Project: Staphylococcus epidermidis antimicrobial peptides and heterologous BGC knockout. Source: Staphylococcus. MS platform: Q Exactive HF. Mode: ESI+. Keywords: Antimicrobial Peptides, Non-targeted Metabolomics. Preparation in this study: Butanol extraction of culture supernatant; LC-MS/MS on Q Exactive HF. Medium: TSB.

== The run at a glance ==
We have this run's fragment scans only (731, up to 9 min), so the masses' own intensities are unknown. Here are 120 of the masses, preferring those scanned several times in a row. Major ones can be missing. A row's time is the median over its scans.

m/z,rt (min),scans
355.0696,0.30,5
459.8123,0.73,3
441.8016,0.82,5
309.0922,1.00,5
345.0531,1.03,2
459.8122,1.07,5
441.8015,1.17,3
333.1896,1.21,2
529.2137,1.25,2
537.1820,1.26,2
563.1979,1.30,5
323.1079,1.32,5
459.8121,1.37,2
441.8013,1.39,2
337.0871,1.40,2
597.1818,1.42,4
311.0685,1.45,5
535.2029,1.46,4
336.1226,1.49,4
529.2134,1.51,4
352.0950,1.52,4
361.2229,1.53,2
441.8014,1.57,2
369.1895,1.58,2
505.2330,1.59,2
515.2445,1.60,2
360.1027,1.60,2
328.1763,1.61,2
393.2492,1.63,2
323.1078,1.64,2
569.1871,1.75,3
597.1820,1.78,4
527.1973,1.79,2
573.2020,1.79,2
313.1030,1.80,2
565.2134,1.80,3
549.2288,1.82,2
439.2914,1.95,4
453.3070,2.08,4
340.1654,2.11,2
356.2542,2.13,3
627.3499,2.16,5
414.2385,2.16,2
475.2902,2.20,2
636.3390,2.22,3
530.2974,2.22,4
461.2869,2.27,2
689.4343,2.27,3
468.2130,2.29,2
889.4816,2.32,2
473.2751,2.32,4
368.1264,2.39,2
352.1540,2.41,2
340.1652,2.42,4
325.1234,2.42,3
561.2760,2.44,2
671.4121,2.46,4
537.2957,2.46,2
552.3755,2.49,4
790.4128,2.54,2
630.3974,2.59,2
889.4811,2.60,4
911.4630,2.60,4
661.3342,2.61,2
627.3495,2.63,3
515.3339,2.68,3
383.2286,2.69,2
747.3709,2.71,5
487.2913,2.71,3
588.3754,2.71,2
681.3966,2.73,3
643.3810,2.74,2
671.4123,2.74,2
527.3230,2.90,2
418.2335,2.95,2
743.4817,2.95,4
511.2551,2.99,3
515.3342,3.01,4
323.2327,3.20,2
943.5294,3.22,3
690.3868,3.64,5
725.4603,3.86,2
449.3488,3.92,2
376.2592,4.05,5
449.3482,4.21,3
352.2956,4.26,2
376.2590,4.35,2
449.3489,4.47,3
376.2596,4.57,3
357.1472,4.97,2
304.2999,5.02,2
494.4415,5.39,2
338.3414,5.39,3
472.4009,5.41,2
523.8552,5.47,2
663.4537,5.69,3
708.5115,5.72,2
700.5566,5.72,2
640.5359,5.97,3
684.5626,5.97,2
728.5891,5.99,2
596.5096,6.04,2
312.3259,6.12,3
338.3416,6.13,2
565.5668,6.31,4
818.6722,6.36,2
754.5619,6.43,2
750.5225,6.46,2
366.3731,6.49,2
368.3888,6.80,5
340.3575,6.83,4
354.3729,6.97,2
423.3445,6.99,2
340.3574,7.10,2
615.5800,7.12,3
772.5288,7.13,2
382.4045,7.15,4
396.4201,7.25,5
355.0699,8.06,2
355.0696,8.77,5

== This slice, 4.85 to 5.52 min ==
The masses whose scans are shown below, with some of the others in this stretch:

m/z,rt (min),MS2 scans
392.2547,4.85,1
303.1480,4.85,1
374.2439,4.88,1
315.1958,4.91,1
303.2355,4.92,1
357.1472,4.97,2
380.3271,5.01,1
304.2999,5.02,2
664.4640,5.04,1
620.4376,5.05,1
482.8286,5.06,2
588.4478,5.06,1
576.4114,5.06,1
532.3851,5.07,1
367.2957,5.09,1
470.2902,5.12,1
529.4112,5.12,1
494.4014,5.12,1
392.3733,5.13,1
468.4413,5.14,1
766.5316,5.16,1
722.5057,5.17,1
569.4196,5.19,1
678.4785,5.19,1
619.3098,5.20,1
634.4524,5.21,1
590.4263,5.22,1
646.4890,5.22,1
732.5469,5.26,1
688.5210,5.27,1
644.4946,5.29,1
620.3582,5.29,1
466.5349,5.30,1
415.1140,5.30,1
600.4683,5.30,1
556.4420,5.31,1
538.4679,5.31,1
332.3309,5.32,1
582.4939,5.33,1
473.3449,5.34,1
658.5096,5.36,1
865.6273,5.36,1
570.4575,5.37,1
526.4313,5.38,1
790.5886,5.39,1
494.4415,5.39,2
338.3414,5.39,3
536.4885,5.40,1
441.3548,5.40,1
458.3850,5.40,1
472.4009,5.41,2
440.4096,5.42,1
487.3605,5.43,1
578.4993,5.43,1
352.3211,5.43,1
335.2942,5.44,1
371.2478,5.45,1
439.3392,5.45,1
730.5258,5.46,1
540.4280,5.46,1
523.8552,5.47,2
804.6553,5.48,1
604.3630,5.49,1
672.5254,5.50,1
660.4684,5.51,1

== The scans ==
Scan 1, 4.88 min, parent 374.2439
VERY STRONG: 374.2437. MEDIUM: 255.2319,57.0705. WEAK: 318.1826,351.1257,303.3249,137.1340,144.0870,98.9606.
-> Tentative composition C21H32N3O3+. Another ion of the same compound would help confirm this.

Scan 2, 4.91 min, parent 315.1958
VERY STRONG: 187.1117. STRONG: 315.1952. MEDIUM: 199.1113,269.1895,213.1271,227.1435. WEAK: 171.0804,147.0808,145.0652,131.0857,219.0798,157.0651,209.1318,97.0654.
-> Level 2: 1,4a-dimethyl-9-oxo-7-propan-2-yl-3,4,10,10a-tetrahydro-2H-phenanthrene-1-carboxylic acid | C20H26O3 | [M+H]+ | C1CCC2(C)c3ccc(C(C)C)cc3C(=O)CC2C1(C)C(=O)O.
Peaks: 131.0857 C10H11+; 145.0652 C10H9O+; 147.0808 C10H11O+; 171.0804 C12H11O+; 187.1117 C13H15O+; 199.1113 C14H15O+; 213.1271 C15H17O+; 227.1435 C16H19O+ loss of C4H8O2; 315.1952 C20H27O3+ (precursor)

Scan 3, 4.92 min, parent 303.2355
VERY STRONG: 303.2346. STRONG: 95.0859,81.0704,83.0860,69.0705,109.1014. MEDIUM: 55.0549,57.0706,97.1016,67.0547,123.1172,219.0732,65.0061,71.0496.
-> Ranked ion formulas (unconfirmed): C17H35O2S+, score 0.68. The first would be C17H34O2S as [M+H]+. If C17H35O2S+: fragments: 123.1172 C9H15+, 109.1014 C8H13+, 97.1016 C7H13+, 95.0859 C7H11+, 83.0860 C6H11+, 81.0704 C6H9+, 71.0496 C4H7O+, 69.0705 C5H9+, 67.0547 C5H7+, 65.0061 CH5OS+, 57.0706 C4H9+, 55.0549 C4H7+. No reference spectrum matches.

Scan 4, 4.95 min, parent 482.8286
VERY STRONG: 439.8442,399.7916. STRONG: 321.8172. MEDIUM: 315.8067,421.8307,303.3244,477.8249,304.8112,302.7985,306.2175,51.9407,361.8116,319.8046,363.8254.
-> Reads as inorganic or metal-containing ion.

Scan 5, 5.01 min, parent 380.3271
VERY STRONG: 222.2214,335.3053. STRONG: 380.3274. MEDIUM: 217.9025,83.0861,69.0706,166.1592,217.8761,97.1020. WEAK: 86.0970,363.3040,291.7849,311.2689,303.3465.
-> C22H42N3O2+; most likely C22H41N3O2 as [M+H]+. No structure assigned.
Peaks: 69.0706 C5H9+; 83.0861 C6H11+; 97.1020 C7H13+; 166.1592 C11H20N+; 222.2214 C15H28N+; 380.3274 C22H42N3O2+ (precursor)

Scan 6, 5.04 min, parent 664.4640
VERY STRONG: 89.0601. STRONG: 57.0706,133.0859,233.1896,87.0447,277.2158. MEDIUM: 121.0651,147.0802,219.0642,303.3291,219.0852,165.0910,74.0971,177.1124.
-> C34H66NO11+; most likely C34H62O11 as [M+NH4]+. No structure assigned.
Peaks: 57.0706 C4H9+; 87.0447 C4H7O2+; 89.0601 C4H9O2+; 121.0651 C8H9O+; 133.0859 C6H13O3+; 147.0802 C10H11O+; 165.0910 C10H13O2+; 177.1124 C8H17O4+
Chance of each structure for C34H62O11 [M+NH4]+: Oxtoxynol-10, CC(C)(C)CC(C)(C)c1ccc(OCCOCCOCCOCCOCCOCCOCCOCCOCCOCCO)cc1 0.48; CCCCCCCCc1ccc(OCCOCCOCCOCCOCCOCCOCCOCCOCCOCCO)cc1 0.10; something else 0.42

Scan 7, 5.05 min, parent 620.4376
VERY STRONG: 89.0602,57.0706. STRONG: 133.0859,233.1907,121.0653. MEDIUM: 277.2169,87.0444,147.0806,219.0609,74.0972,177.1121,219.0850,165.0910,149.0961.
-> C32H62NO10+; most likely C32H58O10 as [M+NH4]+. No structure assigned.
Peaks: 57.0706 C4H9+; 87.0444 C4H7O2+; 89.0602 C4H9O2+; 121.0653 C8H9O+; 133.0859 C6H13O3+; 147.0806 C10H11O+; 149.0961 C10H13O+; 165.0910 C10H13O2+; 177.1121 C8H17O4+; 233.1907 C16H25O+; 277.2169 C18H29O2+
Chance of each structure for C32H58O10 [M+NH4]+: Igepal CA, CC(C)(C)CC(C)(C)c1ccc(OCCOCCOCCOCCOCCOCCOCCOCCOCCO)cc1 0.48; CCCCCCCCc1ccc(OCCOCCOCCOCCOCCOCCOCCOCCOCCO)cc1 0.10; something else 0.42

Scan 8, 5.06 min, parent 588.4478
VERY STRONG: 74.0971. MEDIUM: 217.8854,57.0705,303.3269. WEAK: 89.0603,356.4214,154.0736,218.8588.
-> Small ions: 74.0971 C4H12N+. Ranked ion formulas (unconfirmed): C32H62NO8+, score 0.19. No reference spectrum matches.

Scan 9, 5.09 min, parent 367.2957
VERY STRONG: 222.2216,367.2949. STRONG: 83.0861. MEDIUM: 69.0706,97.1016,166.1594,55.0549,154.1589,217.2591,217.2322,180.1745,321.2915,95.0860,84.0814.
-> Composition C21H39N2O3+; not identified further. Class: Carboxylic acids and derivatives.
Peaks: 55.0549 C4H7+; 69.0706 C5H9+; 83.0861 C6H11+; 84.0814 C5H10N+; 95.0860 C7H11+; 97.1016 C7H13+; 154.1589 C10H20N+; 166.1594 C11H20N+; 180.1745 C12H22N+; 222.2216 C15H28N+; 321.2915 C20H37N2O+ loss of CH2O2; 367.2949 C21H39N2O3+ (precursor)

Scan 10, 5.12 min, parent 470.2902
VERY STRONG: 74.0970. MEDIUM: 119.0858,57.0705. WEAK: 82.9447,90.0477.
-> Ranked ion formulas (unconfirmed): C28H40NO5+, score 0.78. The first would be C28H39NO5 as [M+H]+. If C28H40NO5+: peaks explained: 119.0858 C9H11+, 74.0970 C4H12N+, 57.0705 C4H9+. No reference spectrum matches.

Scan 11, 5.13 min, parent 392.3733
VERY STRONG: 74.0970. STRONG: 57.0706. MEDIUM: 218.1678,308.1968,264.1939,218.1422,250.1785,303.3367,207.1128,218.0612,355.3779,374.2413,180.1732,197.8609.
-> Tentative composition C22H50NO4+.
Peaks: 57.0706 C4H9+; 74.0970 C4H12N+

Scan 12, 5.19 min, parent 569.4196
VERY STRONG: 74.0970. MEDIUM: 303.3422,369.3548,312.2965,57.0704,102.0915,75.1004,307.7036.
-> Small ions: 102.0915 C5H12NO+, 74.0970 C4H12N+, 57.0704 C4H9+. Formula: undetermined. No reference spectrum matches.

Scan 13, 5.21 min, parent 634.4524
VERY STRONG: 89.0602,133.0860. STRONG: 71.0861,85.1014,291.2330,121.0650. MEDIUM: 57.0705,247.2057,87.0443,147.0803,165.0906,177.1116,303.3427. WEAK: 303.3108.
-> C33H60O10, [M+NH4]+: Nonoxynol-9 or an isomer (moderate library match). CCCCCCCCCc1ccc(OCCOCCOCCOCCOCCOCCOCCOCCOCCO)cc1.
Peaks: 57.0705 C4H9+; 71.0861 C5H11+; 85.1014 C6H13+; 87.0443 C4H7O2+; 89.0602 C4H9O2+; 121.0650 C8H9O+; 133.0860 C6H13O3+; 147.0803 C10H11O+; 165.0906 C10H13O2+; 177.1116 C8H17O4+; 247.2057 C17H27O+; 291.2330 C19H31O2+

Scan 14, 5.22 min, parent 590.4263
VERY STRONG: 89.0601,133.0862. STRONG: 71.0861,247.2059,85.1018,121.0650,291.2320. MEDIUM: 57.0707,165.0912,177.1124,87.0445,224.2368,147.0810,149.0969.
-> Composition C31H60NO9+; not identified further. Class: Phenol ethers.
Peaks: 57.0707 C4H9+; 71.0861 C5H11+; 85.1018 C6H13+; 87.0445 C4H7O2+; 121.0650 C8H9O+; 147.0810 C10H11O+; 149.0969 C10H13O+; 165.0912 C10H13O2+; 247.2059 C17H27O+; 291.2320 C19H31O2+

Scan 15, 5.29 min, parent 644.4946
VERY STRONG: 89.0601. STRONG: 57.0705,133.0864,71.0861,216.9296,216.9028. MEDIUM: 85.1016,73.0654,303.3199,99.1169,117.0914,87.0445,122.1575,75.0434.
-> [M+NH4]+ of C32H66O11; a weak lead is CCCCCCCCCCCCOCCOCCOCCOCCOCCOCCOCCOCCOCCOCCO or something close to it. Class: Organooxygen compounds.
Peaks: 57.0705 C4H9+; 71.0861 C5H11+; 73.0654 C4H9O+; 75.0434 C3H7O2+; 85.1016 C6H13+; 87.0445 C4H7O2+; 89.0601 C4H9O2+; 99.1169 C7H15+; 117.0914 C6H13O2+; 133.0864 C6H13O3+

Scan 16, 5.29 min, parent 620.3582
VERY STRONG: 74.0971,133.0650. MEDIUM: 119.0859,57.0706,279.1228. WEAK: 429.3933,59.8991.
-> Ranked ion formulas (unconfirmed): C37H50NO7+, score 0.74. The first would be C37H49NO7 as [M+H]+. If C37H50NO7+: assigned ions: 279.1228 C15H19O5+, 133.0650 C9H9O+, 119.0859 C9H11+, 74.0971 C4H12N+, 57.0706 C4H9+. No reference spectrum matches.

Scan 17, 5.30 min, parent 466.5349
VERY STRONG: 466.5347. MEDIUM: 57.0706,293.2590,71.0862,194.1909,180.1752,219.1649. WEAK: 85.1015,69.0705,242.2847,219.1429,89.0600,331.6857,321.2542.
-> Tentative composition C32H68N+.

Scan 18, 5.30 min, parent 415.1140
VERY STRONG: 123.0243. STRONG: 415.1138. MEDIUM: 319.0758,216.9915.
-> C26H17F2O3+; most likely C26H16F2O3 as [M+H]+. No structure assigned.
Peaks: 123.0243 C7H4FO+; 415.1138 C26H17F2O3+ (precursor)
Chance of each structure for C26H16F2O3 [M+H]+: O=C(c1ccc(F)cc1)c1ccc(Oc2ccc(C(=O)c3ccc(F)cc3)cc2)cc1 0.46; O=C(c1ccc(Oc2ccc(C(=O)c3ccccc3F)cc2)cc1)c1ccccc1F 0.07; O=C(c1ccc(Oc2ccc(C(=O)c3cccc(F)c3)cc2)cc1)c1cccc(F)c1 0.06; something else 0.41

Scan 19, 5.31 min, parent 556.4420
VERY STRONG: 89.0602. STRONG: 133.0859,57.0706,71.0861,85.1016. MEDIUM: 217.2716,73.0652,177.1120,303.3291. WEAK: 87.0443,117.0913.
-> [M+NH4]+ of C28H58O9; probably Octaethylene glycol monododecyl ether, CCCCCCCCCCCCOCCOCCOCCOCCOCCOCCOCCOCCO or a near isomer. Class: Organooxygen compounds.
Peaks: 57.0706 C4H9+; 71.0861 C5H11+; 73.0652 C4H9O+; 85.1016 C6H13+; 87.0443 C4H7O2+; 89.0602 C4H9O2+; 133.0859 C6H13O3+; 177.1120 C8H17O4+

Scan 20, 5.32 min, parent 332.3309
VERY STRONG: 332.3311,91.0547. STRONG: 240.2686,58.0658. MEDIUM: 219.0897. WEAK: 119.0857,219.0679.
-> Benzyl-dimethyl-tetradecylammonium, CCCCCCCCCCCCCC[N+](C)(C)Cc1ccccc1 or a close isomer (C23H42N, [M]+). Class: Benzene and substituted derivatives.
Peaks: 58.0658 C3H8N+; 91.0547 C7H7+; 240.2686 C16H34N+ loss of C7H8; 332.3311 C23H42N+ (precursor)

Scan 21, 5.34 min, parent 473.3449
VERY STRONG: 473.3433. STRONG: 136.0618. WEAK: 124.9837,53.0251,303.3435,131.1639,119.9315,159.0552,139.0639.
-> Composition C24H50NaO7+; not identified further. Another ion of the same compound would help confirm this.

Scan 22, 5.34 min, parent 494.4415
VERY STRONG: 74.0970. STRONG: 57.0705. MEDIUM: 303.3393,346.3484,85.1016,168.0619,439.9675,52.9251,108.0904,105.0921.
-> Small ions: 85.1016 C6H13+, 74.0970 C4H12N+, 57.0705 C4H9+. Formula: undetermined. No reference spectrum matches.

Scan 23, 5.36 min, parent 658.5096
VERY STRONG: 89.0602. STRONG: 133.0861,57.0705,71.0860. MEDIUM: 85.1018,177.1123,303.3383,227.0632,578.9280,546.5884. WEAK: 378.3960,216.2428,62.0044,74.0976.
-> [M+NH4]+ of C33H68O11; a weak lead is C13-Alcohol-10-ethoxylate, CCCCCCCCCCCCCOCCOCCOCCOCCOCCOCCOCCOCCOCCOCCO or something close to it. Class: Organooxygen compounds.
Peaks: 57.0705 C4H9+; 71.0860 C5H11+; 85.1018 C6H13+; 89.0602 C4H9O2+; 133.0861 C6H13O3+; 177.1123 C8H17O4+

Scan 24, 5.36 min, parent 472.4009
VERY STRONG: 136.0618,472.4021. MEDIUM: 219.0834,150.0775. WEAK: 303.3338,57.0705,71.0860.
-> Small ions: 150.0775 C6H8N5+, 136.0618 C5H6N5+. Possible markers: 136.0618 (protonated adenine). Formula: undetermined. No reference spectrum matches.

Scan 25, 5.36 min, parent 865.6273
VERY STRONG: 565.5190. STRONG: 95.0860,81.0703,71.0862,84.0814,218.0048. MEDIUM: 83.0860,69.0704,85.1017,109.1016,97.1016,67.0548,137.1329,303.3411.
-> Tentative composition C42H90NO16+. What was isolated is the M+1 isotope of that ion.

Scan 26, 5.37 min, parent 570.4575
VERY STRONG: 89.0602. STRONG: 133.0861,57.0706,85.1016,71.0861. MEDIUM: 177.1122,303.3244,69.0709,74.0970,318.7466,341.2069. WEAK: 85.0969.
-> [M+NH4]+ of C29H60O9; a weak lead is CCCCCCCCCCCCCOCCOCCOCCOCCOCCOCCOCCOCCO or something close to it. Class: Organooxygen compounds.
Peaks: 57.0706 C4H9+; 69.0709 C5H9+; 71.0861 C5H11+; 85.1016 C6H13+; 89.0602 C4H9O2+; 133.0861 C6H13O3+; 177.1122 C8H17O4+

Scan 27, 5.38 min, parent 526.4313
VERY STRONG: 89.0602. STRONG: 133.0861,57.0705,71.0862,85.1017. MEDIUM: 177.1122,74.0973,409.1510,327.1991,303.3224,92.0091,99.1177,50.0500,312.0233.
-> [M+NH4]+ of C27H56O8; a weak lead is CCCCCCCCCCCCCOCCOCCOCCOCCOCCOCCOCCO or something close to it. Class: Organooxygen compounds.
Peaks: 57.0705 C4H9+; 71.0862 C5H11+; 85.1017 C6H13+; 99.1177 C7H15+

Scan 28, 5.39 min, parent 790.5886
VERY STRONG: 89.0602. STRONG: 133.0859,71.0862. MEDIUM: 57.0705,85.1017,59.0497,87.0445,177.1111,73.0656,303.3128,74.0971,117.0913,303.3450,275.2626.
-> C39H84NO14+; most likely C39H80O14 as [M+NH4]+. No structure assigned. Class: Organooxygen compounds.
Peaks: 57.0705 C4H9+; 59.0497 C3H7O+; 71.0862 C5H11+; 73.0656 C4H9O+; 85.1017 C6H13+; 87.0445 C4H7O2+; 89.0602 C4H9O2+; 117.0913 C6H13O2+; 133.0859 C6H13O3+
Chance of each structure for C39H80O14 [M+NH4]+: CCCCCCCCCCCCCOCCOCCOCCOCCOCCOCCOCCOCCOCCOCCOCCOCCOCCO 0.26; CC(C)CCCCCCCCCCOCCOCCOCCOCCOCCOCCOCCOCCOCCOCCOCCOCCOCCO 0.05; something else 0.69

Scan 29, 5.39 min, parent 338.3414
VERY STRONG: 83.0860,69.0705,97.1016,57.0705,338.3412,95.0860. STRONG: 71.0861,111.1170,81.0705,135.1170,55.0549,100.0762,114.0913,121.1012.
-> C22H44NO+; most likely C22H43NO as [M+H]+. No structure assigned. Class: Fatty Acyls.
Peaks: 55.0549 C4H7+; 57.0705 C4H9+; 69.0705 C5H9+; 71.0861 C5H11+; 81.0705 C6H9+; 83.0860 C6H11+; 95.0860 C7H11+; 97.1016 C7H13+; 100.0762 C5H10NO+; 111.1170 C8H15+; 114.0913 C6H12NO+; 121.1012 C9H13+; 135.1170 C10H15+; 338.3412 C22H44NO+ (precursor)

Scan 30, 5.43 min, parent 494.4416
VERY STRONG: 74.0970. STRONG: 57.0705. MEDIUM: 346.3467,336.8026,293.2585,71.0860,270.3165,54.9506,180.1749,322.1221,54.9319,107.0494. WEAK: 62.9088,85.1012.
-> Small ions: 107.0494 C7H7O+, 74.0970 C4H12N+, 71.0860 C5H11+, 57.0705 C4H9+. Formula: undetermined. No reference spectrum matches.

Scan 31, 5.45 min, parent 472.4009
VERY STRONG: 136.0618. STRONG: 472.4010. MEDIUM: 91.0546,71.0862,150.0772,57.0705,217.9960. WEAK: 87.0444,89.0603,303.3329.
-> Small ions: 136.0618 C5H6N5+, 91.0546 C7H7+, 71.0862 C5H11+. Possible markers: 136.0618 (protonated adenine), 91.0546 (benzyl or tropylium). Ranked ion formulas (unconfirmed): C28H50N5O+, score 0.10. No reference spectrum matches.

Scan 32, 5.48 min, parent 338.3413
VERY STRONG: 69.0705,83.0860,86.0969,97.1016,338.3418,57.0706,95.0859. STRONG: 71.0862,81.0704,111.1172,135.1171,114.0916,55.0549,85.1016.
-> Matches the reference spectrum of FA 22:1 amide: C22H43NO, ion [M+H]+. Double-bond position and branching are not determined. (fatty acid amide).
Peaks: 55.0549 C4H7+; 57.0706 C4H9+; 69.0705 C5H9+; 71.0862 C5H11+; 81.0704 C6H9+; 83.0860 C6H11+; 85.1016 C6H13+; 95.0859 C7H11+; 97.1016 C7H13+; 111.1172 C8H15+; 114.0916 C6H12NO+; 135.1171 C10H15+; 338.3418 C22H44NO+ (precursor)

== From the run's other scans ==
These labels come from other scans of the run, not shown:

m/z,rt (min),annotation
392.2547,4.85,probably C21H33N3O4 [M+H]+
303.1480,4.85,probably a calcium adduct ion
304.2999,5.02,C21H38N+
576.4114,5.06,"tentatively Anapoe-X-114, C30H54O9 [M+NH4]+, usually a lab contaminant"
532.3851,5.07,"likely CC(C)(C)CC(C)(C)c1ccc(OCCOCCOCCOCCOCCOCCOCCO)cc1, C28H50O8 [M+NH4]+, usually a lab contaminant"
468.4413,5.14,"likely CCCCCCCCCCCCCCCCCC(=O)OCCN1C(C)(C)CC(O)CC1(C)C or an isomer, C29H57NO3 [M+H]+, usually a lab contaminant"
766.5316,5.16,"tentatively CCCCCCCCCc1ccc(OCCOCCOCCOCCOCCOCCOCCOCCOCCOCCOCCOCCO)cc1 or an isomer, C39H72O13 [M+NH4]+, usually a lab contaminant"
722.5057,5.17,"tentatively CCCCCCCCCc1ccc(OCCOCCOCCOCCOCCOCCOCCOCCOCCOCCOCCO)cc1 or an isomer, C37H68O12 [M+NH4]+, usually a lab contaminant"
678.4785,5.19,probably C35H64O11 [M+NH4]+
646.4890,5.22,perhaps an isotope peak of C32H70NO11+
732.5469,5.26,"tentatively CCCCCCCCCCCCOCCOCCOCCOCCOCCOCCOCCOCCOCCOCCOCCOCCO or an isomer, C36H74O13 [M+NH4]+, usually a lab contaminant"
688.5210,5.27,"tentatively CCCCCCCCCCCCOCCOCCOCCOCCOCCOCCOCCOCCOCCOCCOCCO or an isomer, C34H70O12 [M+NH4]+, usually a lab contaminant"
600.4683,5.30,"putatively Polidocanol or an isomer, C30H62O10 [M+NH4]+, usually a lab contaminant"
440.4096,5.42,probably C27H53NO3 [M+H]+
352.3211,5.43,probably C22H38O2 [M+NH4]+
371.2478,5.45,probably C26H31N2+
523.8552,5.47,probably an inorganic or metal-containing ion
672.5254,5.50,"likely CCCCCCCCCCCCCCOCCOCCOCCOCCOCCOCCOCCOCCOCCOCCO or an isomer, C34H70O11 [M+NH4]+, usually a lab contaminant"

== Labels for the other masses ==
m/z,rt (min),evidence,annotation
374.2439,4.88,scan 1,tentatively C21H32N3O3+
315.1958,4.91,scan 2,"putatively 1,4a-dimethyl-9-oxo-7-propan-2-yl-3,4,10,10a-tetrahydro-2H-phenanthrene-1-carboxylic acid, C20H26O3 [M+H]+"
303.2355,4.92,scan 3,not assigned
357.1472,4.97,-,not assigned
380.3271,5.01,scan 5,probably C22H41N3O2 [M+H]+
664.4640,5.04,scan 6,probably C34H62O11 [M+NH4]+
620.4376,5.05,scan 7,probably C32H58O10 [M+NH4]+
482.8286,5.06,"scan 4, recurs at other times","probably an inorganic or metal-containing ion (perhaps background, or a peak's tail)"
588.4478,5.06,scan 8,not assigned
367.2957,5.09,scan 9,C21H39N2O3+
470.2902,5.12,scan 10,not assigned
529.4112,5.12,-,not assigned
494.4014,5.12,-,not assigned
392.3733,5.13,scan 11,tentatively C22H50NO4+
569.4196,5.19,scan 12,not assigned
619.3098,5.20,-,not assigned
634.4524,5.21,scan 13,"tentatively Nonoxynol-9 or an isomer, C33H60O10 [M+NH4]+, usually a lab contaminant"
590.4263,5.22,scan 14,C31H60NO9+
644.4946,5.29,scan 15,"tentatively CCCCCCCCCCCCOCCOCCOCCOCCOCCOCCOCCOCCOCCOCCO or an isomer, C32H66O11 [M+NH4]+, usually a lab contaminant"
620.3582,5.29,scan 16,not assigned
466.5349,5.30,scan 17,tentatively C32H68N+
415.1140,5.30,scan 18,probably C26H16F2O3 [M+H]+
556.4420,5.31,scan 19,"likely Octaethylene glycol monododecyl ether or an isomer, C28H58O9 [M+NH4]+, usually a lab contaminant"
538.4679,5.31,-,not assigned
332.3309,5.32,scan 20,"Benzyl-dimethyl-tetradecylammonium or an isomer, C23H42N [M]+, usually a lab contaminant"
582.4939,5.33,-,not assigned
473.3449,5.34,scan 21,probably C24H50NaO7+
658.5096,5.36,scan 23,"tentatively C13-Alcohol-10-ethoxylate or an isomer, C33H68O11 [M+NH4]+, usually a lab contaminant"
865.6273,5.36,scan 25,perhaps an isotope peak of C42H90NO16+
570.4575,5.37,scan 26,"tentatively CCCCCCCCCCCCCOCCOCCOCCOCCOCCOCCOCCOCCO or an isomer, C29H60O9 [M+NH4]+, usually a lab contaminant"
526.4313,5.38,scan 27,"tentatively CCCCCCCCCCCCCOCCOCCOCCOCCOCCOCCOCCO or an isomer, C27H56O8 [M+NH4]+, usually a lab contaminant"
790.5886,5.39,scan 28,probably C39H80O14 [M+NH4]+
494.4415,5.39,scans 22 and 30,not assigned
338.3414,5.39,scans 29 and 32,"putatively FA 22:1 amide, C22H43NO [M+H]+, usually a lab contaminant"
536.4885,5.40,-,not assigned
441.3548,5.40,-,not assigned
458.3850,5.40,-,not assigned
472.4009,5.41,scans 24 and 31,not assigned
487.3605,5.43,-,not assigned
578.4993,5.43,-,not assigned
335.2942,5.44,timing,probably [M+H]+ of the molecule that gives 352.3211 (C22H38O2)
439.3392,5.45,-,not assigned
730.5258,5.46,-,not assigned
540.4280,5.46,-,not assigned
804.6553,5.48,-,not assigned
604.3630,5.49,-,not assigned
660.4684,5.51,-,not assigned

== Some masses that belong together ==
- At 5.43 min, 2 masses probably come from one molecule, C22H38O2: 352.3211 [M+NH4]+ and 335.2942 [M+H]+.